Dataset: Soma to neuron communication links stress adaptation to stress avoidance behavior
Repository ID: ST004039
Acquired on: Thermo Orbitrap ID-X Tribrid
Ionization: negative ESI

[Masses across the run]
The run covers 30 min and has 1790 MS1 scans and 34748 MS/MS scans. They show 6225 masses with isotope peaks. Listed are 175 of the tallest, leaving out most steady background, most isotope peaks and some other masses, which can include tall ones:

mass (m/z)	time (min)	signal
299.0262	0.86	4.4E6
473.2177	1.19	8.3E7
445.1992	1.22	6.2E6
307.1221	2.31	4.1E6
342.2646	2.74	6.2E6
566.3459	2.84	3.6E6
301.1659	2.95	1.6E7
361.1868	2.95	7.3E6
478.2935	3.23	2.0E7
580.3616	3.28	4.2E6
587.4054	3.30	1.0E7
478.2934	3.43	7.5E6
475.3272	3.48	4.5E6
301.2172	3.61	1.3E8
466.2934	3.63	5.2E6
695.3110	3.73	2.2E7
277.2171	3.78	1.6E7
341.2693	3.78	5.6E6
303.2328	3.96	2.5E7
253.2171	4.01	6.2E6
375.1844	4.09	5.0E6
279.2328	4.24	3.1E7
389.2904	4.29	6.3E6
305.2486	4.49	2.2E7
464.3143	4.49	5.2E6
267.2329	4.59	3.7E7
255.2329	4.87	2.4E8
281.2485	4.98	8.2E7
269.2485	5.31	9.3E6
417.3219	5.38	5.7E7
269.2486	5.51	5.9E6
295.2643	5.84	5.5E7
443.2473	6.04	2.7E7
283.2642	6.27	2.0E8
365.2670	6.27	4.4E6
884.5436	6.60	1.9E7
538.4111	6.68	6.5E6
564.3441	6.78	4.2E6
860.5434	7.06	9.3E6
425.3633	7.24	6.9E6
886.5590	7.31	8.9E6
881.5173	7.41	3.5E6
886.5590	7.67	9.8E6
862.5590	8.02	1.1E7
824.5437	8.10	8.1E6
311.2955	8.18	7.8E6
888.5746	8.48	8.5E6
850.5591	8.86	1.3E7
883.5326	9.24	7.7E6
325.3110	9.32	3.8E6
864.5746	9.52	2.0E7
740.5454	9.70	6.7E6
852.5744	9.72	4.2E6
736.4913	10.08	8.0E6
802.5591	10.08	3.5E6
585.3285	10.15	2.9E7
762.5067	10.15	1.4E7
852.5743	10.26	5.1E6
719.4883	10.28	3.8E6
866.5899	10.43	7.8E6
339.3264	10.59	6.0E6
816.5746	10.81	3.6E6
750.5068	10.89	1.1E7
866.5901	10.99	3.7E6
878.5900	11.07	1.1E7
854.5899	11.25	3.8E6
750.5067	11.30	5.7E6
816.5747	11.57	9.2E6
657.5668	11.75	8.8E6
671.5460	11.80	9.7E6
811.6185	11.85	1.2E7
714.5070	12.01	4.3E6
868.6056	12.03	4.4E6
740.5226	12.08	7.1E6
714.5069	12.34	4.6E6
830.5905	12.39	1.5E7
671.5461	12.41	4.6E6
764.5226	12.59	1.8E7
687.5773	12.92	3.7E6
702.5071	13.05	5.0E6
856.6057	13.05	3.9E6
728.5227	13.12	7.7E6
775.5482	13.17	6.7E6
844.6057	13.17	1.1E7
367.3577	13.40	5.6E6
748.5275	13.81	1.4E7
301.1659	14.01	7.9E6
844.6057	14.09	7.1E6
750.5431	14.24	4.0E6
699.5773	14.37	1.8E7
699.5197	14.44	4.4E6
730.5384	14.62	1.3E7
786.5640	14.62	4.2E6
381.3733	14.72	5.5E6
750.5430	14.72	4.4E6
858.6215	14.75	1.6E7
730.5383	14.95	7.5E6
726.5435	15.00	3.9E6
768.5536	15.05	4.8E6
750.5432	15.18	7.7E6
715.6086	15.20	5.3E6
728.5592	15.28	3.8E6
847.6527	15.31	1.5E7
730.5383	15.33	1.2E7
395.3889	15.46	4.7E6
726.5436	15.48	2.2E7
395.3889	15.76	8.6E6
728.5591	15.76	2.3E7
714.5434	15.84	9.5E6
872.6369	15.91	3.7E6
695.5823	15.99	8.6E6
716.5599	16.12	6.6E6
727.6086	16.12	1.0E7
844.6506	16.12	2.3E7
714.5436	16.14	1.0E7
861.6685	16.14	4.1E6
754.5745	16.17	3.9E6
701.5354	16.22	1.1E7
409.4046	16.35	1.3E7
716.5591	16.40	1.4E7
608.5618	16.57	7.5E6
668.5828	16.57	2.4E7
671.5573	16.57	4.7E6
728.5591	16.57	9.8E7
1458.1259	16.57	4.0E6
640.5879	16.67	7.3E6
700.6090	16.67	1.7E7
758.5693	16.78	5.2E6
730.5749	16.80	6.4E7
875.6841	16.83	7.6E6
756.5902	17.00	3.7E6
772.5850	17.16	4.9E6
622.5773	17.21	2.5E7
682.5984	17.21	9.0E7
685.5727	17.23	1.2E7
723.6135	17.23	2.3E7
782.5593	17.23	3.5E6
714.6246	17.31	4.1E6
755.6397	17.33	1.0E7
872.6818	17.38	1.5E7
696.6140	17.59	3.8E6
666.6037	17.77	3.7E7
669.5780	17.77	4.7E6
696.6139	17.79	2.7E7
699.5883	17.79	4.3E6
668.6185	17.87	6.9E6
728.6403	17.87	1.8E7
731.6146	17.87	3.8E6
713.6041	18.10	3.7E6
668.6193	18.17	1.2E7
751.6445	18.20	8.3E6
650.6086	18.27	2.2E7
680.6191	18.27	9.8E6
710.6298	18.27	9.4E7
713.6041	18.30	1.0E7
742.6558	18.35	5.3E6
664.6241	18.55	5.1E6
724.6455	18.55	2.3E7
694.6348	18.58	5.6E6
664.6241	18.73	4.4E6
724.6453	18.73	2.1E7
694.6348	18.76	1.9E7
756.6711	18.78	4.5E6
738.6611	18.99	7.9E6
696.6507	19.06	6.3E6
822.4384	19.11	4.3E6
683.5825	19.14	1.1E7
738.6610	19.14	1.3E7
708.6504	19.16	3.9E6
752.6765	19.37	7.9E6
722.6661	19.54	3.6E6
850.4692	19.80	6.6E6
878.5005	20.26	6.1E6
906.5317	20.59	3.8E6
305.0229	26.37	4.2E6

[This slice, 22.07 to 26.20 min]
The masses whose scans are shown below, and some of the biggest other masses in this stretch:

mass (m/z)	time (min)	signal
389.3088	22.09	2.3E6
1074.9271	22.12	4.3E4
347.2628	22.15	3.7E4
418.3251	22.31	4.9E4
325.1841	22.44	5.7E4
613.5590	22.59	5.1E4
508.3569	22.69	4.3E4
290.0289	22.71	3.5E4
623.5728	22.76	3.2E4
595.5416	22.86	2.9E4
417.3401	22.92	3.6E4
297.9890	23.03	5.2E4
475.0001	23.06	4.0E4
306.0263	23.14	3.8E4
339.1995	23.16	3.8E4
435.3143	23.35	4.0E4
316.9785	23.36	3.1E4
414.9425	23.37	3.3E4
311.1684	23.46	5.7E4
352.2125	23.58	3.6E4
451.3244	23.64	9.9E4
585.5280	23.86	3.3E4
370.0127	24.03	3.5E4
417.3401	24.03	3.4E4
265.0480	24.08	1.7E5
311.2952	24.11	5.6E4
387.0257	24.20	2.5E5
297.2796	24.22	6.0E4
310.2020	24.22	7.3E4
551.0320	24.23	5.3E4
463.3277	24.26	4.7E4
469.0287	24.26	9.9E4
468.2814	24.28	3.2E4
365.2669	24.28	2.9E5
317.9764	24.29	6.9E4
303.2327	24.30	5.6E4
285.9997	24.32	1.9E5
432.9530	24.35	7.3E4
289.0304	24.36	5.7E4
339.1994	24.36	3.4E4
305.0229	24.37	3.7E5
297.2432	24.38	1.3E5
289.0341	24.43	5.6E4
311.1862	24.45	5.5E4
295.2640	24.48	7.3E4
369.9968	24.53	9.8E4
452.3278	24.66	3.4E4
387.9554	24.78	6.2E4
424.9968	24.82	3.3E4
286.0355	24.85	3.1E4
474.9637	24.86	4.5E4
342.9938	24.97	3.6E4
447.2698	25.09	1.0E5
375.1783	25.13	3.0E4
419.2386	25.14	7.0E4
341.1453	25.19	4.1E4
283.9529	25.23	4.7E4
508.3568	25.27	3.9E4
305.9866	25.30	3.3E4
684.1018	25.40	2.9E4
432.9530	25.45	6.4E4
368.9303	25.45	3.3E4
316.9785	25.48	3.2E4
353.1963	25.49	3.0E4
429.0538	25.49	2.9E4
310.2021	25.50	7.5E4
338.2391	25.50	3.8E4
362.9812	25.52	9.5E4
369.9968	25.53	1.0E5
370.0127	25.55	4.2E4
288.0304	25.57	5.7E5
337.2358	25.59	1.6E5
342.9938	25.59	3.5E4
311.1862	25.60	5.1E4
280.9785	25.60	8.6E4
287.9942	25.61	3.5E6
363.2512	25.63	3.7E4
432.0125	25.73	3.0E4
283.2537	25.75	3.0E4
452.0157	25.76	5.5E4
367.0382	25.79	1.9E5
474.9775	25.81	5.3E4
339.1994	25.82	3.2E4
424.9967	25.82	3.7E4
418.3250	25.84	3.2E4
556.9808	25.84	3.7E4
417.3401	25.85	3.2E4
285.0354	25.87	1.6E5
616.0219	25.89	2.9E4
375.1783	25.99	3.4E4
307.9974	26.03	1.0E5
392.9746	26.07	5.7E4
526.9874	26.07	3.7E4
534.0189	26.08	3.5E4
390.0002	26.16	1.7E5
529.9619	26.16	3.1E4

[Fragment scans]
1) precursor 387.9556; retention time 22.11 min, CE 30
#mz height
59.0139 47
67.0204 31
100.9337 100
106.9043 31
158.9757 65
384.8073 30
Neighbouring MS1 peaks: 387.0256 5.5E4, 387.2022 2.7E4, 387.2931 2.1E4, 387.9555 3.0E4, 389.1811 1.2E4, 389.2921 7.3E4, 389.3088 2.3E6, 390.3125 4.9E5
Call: Likely inorganic or metal-containing ion. The spectrum may be mixed.

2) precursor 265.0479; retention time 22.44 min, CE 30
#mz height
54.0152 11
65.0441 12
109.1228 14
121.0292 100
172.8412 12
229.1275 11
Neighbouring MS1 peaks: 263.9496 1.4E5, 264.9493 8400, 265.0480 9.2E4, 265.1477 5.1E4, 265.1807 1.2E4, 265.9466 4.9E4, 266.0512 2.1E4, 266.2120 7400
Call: Candidate ion formulas, none certain: C9H14O7P- 0.44.

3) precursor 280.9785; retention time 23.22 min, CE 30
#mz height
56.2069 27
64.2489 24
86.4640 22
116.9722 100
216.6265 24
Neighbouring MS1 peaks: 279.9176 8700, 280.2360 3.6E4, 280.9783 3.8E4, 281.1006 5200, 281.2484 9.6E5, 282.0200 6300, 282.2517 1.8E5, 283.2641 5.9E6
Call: Probably not a sample metabolite as such: salt cluster ion, C6H9O6ClNa3-. This scan alone may not settle the call. The spectrum may be mixed.

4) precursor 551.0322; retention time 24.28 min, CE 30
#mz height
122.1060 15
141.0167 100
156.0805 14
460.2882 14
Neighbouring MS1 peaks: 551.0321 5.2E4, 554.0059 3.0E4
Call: Probably not a sample metabolite as such: salt cluster ion, C14H21O14Na6-. This scan alone may not settle the call.

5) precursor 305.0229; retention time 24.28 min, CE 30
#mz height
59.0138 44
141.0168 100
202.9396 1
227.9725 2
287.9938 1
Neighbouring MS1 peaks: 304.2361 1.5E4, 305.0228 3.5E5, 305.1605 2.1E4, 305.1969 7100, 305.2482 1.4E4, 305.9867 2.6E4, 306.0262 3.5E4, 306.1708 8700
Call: Probably not a sample metabolite as such: salt cluster ion, C8H12O8Na3-.

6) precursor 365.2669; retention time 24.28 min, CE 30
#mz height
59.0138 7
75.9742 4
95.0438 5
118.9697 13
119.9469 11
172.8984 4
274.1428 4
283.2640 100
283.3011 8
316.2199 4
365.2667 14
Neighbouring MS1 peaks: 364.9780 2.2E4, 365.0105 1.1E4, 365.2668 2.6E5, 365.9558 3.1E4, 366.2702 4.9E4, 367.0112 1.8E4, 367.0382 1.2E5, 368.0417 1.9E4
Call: Tentative composition C20H38NaO4-. This ion alone may not settle the call.
Peak formulas, by exact mass: 365.2667 precursor | 283.2640 C18H35O2- (C2H3NaO2 lost) | 59.0138 C2H3O2-

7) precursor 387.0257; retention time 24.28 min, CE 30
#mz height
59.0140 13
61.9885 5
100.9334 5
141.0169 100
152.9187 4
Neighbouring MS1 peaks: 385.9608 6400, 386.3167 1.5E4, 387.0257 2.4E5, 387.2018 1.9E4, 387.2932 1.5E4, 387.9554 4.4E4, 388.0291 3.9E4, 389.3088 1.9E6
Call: Probably not a sample metabolite as such: salt cluster ion, C10H15O10Na4-.

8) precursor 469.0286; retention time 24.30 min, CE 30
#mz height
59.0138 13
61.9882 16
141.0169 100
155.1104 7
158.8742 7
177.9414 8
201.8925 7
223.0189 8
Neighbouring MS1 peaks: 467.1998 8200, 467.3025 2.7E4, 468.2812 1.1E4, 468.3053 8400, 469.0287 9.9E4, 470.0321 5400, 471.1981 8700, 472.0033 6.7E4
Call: Probably not a sample metabolite as such: salt cluster ion, C12H18O12Na5-.

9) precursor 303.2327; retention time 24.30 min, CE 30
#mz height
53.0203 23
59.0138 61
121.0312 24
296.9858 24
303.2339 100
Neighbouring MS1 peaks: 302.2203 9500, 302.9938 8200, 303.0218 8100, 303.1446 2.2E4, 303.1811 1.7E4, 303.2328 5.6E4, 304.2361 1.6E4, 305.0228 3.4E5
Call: Ion formula C20H31O2-; adduct and structure open. This scan alone may not settle the call. The spectrum may be mixed.

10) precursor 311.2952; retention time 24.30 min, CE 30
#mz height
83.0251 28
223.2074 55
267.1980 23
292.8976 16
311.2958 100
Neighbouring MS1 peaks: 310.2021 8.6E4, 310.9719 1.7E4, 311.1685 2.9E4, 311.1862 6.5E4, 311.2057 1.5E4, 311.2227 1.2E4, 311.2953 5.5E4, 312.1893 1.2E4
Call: Ion formula C20H39O2-; adduct and structure open. The spectrum may be mixed.

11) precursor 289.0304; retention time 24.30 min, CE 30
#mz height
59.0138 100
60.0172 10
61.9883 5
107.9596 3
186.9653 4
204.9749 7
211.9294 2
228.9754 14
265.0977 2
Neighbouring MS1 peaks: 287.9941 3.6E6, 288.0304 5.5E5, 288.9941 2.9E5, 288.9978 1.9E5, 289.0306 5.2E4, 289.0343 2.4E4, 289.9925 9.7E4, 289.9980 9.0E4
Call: No annotation. The spectrum may be mixed.

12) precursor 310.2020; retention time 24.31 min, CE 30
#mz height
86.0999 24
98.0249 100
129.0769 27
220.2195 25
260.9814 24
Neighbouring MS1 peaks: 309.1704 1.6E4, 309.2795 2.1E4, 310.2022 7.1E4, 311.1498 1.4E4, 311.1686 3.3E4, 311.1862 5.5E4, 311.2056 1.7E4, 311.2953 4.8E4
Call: Tentative composition C17H28NO4-.
Peak formulas, by exact mass: 98.0249 C4H4NO2-

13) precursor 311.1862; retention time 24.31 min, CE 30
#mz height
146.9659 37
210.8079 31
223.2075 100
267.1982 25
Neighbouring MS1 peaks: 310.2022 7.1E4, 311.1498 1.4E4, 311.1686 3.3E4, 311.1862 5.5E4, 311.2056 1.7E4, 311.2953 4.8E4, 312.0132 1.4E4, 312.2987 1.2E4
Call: [M-H]- of C17H28O5; best candidate, uncertain: COC(C)(C)CCCC(C)CC=C(C(=O)O)C(C)=CC(=O)O. The spectrum may be mixed.
Possible structures for C17H28O5 [M-H]- (probability): COC(C)(C)CCCC(C)CC=C(C(=O)O)C(C)=CC(=O)O 52% | 5-oxo-2-(1-oxododecan-2-yl)oxolane-2-carboxylic acid, CCCCCCCCCCC(C=O)C1(C(=O)O)CCC(=O)O1 5% | something else 43%
Peak formulas, by exact mass: 223.2075 C15H27O- (C2O4 lost)

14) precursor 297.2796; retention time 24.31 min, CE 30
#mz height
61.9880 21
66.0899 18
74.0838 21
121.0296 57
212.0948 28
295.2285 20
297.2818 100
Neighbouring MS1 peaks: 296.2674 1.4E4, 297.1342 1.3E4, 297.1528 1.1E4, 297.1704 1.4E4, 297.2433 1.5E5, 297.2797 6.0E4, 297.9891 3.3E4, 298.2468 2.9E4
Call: Tentative composition C19H37O2-. The spectrum may be mixed.

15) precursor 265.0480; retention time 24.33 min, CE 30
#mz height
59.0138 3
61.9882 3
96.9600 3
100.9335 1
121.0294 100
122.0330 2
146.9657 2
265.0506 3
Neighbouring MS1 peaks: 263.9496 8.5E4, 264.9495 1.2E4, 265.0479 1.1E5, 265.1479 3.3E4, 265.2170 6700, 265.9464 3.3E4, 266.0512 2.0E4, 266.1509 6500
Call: Candidate ion formulas, none certain: C9H14O7P- 0.77. If right, neutral C9H15O7P, [M-H]-.

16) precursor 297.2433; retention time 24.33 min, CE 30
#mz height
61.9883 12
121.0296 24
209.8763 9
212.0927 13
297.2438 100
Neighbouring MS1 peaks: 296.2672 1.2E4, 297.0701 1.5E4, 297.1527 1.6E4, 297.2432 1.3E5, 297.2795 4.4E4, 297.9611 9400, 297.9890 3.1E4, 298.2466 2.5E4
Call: Tentative composition C18H33O3-. This scan alone may not settle the call. The spectrum may be mixed.

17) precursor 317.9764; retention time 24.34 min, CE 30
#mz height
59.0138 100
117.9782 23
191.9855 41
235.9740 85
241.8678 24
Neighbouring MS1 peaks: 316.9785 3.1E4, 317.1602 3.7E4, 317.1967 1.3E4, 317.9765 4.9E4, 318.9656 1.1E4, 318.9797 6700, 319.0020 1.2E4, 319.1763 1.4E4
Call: Probably not a sample metabolite as such: salt cluster ion, C6H11NO8PNaK-. This scan alone may not settle the call.

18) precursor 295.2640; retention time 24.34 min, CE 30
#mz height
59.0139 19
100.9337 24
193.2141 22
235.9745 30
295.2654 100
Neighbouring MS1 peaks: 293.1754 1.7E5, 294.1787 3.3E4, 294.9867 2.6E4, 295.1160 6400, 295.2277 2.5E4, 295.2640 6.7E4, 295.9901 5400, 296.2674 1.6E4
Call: Tentative composition C19H35O2-. This scan alone may not settle the call.

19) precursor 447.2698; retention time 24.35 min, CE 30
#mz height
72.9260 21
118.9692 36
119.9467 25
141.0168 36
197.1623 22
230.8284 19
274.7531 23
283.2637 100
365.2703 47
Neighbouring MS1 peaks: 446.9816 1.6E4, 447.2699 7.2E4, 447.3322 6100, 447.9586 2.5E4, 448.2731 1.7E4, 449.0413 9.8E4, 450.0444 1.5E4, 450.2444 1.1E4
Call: Candidate ion formulas, none certain: C23H44O4PS- 0.09.

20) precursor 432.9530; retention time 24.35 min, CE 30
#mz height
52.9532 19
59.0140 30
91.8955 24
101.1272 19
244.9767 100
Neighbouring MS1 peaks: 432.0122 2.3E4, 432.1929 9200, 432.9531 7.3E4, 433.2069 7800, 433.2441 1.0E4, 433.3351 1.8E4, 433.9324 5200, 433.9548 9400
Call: Likely inorganic or metal-containing ion.

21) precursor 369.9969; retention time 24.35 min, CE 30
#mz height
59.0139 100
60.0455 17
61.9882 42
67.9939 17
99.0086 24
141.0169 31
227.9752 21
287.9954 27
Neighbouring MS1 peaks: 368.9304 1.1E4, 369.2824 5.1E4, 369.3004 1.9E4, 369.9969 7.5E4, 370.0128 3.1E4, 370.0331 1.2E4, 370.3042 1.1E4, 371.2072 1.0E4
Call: Probably not a sample metabolite as such: magnesium adduct ion, MgC16H9NO6Cl-. The spectrum may be mixed.

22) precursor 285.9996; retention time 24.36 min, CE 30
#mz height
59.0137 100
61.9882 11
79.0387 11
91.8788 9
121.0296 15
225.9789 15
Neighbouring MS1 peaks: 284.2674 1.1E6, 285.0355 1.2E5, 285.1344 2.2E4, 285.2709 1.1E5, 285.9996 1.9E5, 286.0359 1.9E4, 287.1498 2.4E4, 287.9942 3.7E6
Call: Candidate ion formulas, none certain: C7H10Cl2N3O5- 0.34; C6H10ClN3O6P- 0.26; C5H10N3O7P2- 0.19. Losses from the precursor: C2H4O2 to 225.9789.

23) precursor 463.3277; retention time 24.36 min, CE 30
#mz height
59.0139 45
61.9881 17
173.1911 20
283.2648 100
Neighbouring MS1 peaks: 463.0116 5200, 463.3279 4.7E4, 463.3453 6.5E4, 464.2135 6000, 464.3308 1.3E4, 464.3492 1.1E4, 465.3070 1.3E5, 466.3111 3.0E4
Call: Tentative composition C24H47O8-. This ion alone may not settle the call. The spectrum may be mixed.
Peak formulas, by exact mass: 283.2648 C18H35O2- | 173.1911 C11H25O- | 59.0139 C2H3O2-

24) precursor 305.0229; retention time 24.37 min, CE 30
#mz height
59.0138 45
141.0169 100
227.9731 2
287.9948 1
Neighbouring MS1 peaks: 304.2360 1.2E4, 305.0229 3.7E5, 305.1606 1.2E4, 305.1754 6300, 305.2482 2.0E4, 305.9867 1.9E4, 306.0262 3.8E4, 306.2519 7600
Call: Probably not a sample metabolite as such: salt cluster ion, C8H12O8Na3-.

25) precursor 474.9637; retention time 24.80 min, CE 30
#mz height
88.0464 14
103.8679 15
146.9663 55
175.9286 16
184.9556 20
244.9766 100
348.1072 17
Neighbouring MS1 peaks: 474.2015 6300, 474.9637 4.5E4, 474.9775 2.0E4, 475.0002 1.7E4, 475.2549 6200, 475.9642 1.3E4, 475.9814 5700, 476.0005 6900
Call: Likely inorganic or metal-containing ion. The spectrum may be mixed.

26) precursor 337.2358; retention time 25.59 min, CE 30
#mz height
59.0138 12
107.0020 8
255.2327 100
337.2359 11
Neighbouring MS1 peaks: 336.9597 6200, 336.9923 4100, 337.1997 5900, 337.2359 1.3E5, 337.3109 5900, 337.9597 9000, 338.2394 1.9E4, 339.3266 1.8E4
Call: Tentative composition C18H34NaO4-. This ion alone may not settle the call.
Peak formulas, by exact mass: 337.2359 precursor | 255.2327 C16H31O2- (C2H3NaO2 lost) | 59.0138 C2H3O2-

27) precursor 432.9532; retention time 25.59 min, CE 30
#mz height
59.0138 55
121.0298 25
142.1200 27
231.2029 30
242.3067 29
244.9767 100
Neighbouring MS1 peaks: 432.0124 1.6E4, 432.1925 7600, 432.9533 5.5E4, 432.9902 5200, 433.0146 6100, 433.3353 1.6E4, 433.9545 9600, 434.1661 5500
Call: Likely inorganic or metal-containing ion. This scan alone may not settle the call.

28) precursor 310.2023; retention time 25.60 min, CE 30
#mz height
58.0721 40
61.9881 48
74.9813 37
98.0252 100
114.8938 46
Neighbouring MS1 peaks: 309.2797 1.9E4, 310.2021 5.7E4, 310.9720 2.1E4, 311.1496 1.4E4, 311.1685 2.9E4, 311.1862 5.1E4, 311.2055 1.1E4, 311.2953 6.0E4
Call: Tentative composition C17H28NO4-. This scan alone may not settle the call.
Peak formulas, by exact mass: 98.0252 C4H4NO2-

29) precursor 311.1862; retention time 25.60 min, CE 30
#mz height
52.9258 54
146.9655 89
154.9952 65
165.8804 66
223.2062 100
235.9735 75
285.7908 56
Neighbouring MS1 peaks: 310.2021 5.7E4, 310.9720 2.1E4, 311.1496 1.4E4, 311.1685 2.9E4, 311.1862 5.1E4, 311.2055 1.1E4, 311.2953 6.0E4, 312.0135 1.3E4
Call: Tentative composition C17H27O5-. This scan alone may not settle the call. The spectrum may be mixed.

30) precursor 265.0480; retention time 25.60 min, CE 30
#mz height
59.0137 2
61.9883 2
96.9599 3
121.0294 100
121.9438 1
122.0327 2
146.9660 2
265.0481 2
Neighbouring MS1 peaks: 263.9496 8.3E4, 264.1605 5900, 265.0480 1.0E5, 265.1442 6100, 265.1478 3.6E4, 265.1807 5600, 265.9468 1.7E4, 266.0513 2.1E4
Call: Candidate ion formulas, none certain: C9H14O7P- 0.75. If right, neutral C9H15O7P, [M-H]-.

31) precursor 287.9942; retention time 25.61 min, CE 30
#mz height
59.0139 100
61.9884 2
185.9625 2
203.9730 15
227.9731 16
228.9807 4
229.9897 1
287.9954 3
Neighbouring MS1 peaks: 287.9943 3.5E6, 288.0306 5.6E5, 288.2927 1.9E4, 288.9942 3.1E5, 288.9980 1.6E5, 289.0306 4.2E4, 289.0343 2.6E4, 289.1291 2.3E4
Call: Candidate ion formulas, none certain: C8H8N3O5P2- 0.67; C6H11NO8PS- 0.23. If right, neutral C8H9N3O5P2, [M-H]-. Under C8H8N3O5P2-: peaks explained: 227.9731 C6H4N3O3P2-, 203.9730 C4H4N3O3P2-, 59.0139 C2H3O2-. Losses from the precursor: C2H4O2 to 227.9731.

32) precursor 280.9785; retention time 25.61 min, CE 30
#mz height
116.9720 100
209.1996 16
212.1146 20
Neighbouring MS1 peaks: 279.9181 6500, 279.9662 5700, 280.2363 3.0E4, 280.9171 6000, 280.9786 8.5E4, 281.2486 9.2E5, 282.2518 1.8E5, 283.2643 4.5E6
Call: Probably not a sample metabolite as such: salt cluster ion, C6H9O6ClNa3-. This scan alone may not settle the call. The spectrum may be mixed.

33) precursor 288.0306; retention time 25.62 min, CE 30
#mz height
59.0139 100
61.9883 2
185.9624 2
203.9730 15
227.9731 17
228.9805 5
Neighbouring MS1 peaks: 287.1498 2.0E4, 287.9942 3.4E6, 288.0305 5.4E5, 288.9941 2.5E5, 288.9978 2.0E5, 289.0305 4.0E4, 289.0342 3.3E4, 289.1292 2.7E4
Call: Candidate ion formulas, none certain: C7H15NO7PS- 0.22. The spectrum may be mixed.

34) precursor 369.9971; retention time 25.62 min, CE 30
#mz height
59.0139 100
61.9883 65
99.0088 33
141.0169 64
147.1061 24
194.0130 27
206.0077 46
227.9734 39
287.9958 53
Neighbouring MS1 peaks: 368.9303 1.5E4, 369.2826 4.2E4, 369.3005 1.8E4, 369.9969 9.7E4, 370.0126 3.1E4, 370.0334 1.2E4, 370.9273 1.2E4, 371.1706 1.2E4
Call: Probably not a sample metabolite as such: magnesium adduct ion, MgC16H9NO6Cl-. The spectrum may be mixed.

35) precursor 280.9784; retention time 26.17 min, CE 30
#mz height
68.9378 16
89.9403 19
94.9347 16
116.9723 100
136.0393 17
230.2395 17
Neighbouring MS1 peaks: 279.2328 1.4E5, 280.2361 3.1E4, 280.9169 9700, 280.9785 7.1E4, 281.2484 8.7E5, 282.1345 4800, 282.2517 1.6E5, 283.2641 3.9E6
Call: Likely inorganic or metal-containing ion. The spectrum may be mixed.

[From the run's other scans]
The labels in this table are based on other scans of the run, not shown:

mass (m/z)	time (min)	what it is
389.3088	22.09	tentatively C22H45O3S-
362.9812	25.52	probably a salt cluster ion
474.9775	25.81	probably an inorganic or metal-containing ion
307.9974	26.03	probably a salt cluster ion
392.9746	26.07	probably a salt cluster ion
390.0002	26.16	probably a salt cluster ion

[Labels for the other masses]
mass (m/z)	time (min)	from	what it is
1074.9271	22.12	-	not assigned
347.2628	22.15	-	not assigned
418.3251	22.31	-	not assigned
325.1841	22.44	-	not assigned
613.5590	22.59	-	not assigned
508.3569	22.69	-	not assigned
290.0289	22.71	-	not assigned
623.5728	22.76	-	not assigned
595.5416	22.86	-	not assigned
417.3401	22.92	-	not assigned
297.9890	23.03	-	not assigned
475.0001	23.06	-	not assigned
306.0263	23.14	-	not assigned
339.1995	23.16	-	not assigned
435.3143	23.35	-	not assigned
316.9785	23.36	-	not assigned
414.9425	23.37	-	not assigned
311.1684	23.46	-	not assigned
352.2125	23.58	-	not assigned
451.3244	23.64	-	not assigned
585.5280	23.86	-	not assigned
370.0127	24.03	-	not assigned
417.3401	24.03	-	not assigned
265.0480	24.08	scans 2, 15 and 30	not assigned
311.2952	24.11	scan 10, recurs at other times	probably C20H39O2- (the spectrum may be mixed) (perhaps background, or a peak's tail)
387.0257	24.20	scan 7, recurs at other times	probably a salt cluster ion (perhaps background, or a peak's tail)
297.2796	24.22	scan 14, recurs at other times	tentatively C19H37O2- (the spectrum may be mixed) (perhaps background, or a peak's tail)
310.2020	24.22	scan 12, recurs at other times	tentatively C17H28NO4- (perhaps background, or a peak's tail)
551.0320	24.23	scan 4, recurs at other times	probably a salt cluster ion (perhaps background, or a peak's tail)
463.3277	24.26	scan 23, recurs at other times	tentatively C24H47O8- (the spectrum may be mixed) (perhaps background, or a peak's tail)
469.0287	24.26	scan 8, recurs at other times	probably a salt cluster ion (perhaps background, or a peak's tail)
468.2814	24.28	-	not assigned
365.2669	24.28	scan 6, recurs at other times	tentatively C20H38NaO4- (perhaps background, or a peak's tail)
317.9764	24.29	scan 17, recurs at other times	probably a salt cluster ion (perhaps background, or a peak's tail)
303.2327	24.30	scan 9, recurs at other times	probably C20H31O2- (the spectrum may be mixed) (perhaps background, or a peak's tail)
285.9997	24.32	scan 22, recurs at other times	not assigned (perhaps background, or a peak's tail)
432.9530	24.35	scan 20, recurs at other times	probably an inorganic or metal-containing ion (perhaps background, or a peak's tail)
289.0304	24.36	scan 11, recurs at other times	not assigned (perhaps background, or a peak's tail)
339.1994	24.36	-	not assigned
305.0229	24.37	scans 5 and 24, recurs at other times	probably a salt cluster ion (perhaps background, or a peak's tail)
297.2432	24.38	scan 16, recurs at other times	tentatively C18H33O3- (the spectrum may be mixed) (perhaps background, or a peak's tail)
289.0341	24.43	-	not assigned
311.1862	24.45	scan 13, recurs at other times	tentatively COC(C)(C)CCCC(C)CC=C(C(=O)O)C(C)=CC(=O)O, C17H28O5 [M-H]- (the spectrum may be mixed) (perhaps background, or a peak's tail)
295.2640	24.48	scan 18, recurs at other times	tentatively C19H35O2- (perhaps background, or a peak's tail)
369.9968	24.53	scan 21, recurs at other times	probably a magnesium adduct ion (perhaps background, or a peak's tail)
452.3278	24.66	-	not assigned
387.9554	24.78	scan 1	probably an inorganic or metal-containing ion
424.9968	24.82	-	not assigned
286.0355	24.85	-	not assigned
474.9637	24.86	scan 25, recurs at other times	probably an inorganic or metal-containing ion (perhaps background, or a peak's tail)
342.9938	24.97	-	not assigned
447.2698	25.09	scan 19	not assigned
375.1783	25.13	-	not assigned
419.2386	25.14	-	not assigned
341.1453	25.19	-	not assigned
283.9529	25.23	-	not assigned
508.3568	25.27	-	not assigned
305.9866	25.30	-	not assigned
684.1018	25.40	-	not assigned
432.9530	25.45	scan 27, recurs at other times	probably an inorganic or metal-containing ion (perhaps background, or a peak's tail)
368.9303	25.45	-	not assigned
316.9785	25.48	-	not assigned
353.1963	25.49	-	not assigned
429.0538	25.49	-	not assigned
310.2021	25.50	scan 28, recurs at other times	tentatively C17H28NO4- (perhaps background, or a peak's tail)
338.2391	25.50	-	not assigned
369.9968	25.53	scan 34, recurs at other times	probably a magnesium adduct ion (perhaps background, or a peak's tail)
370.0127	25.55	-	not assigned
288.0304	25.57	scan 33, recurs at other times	not assigned (perhaps background, or a peak's tail)
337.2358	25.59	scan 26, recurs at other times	tentatively C18H34NaO4- (perhaps background, or a peak's tail)
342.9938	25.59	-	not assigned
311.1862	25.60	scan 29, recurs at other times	tentatively C17H27O5- (the spectrum may be mixed) (perhaps background, or a peak's tail)
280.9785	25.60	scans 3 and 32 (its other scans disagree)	probably a salt cluster ion
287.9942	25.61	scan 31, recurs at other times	not assigned (perhaps background, or a peak's tail)
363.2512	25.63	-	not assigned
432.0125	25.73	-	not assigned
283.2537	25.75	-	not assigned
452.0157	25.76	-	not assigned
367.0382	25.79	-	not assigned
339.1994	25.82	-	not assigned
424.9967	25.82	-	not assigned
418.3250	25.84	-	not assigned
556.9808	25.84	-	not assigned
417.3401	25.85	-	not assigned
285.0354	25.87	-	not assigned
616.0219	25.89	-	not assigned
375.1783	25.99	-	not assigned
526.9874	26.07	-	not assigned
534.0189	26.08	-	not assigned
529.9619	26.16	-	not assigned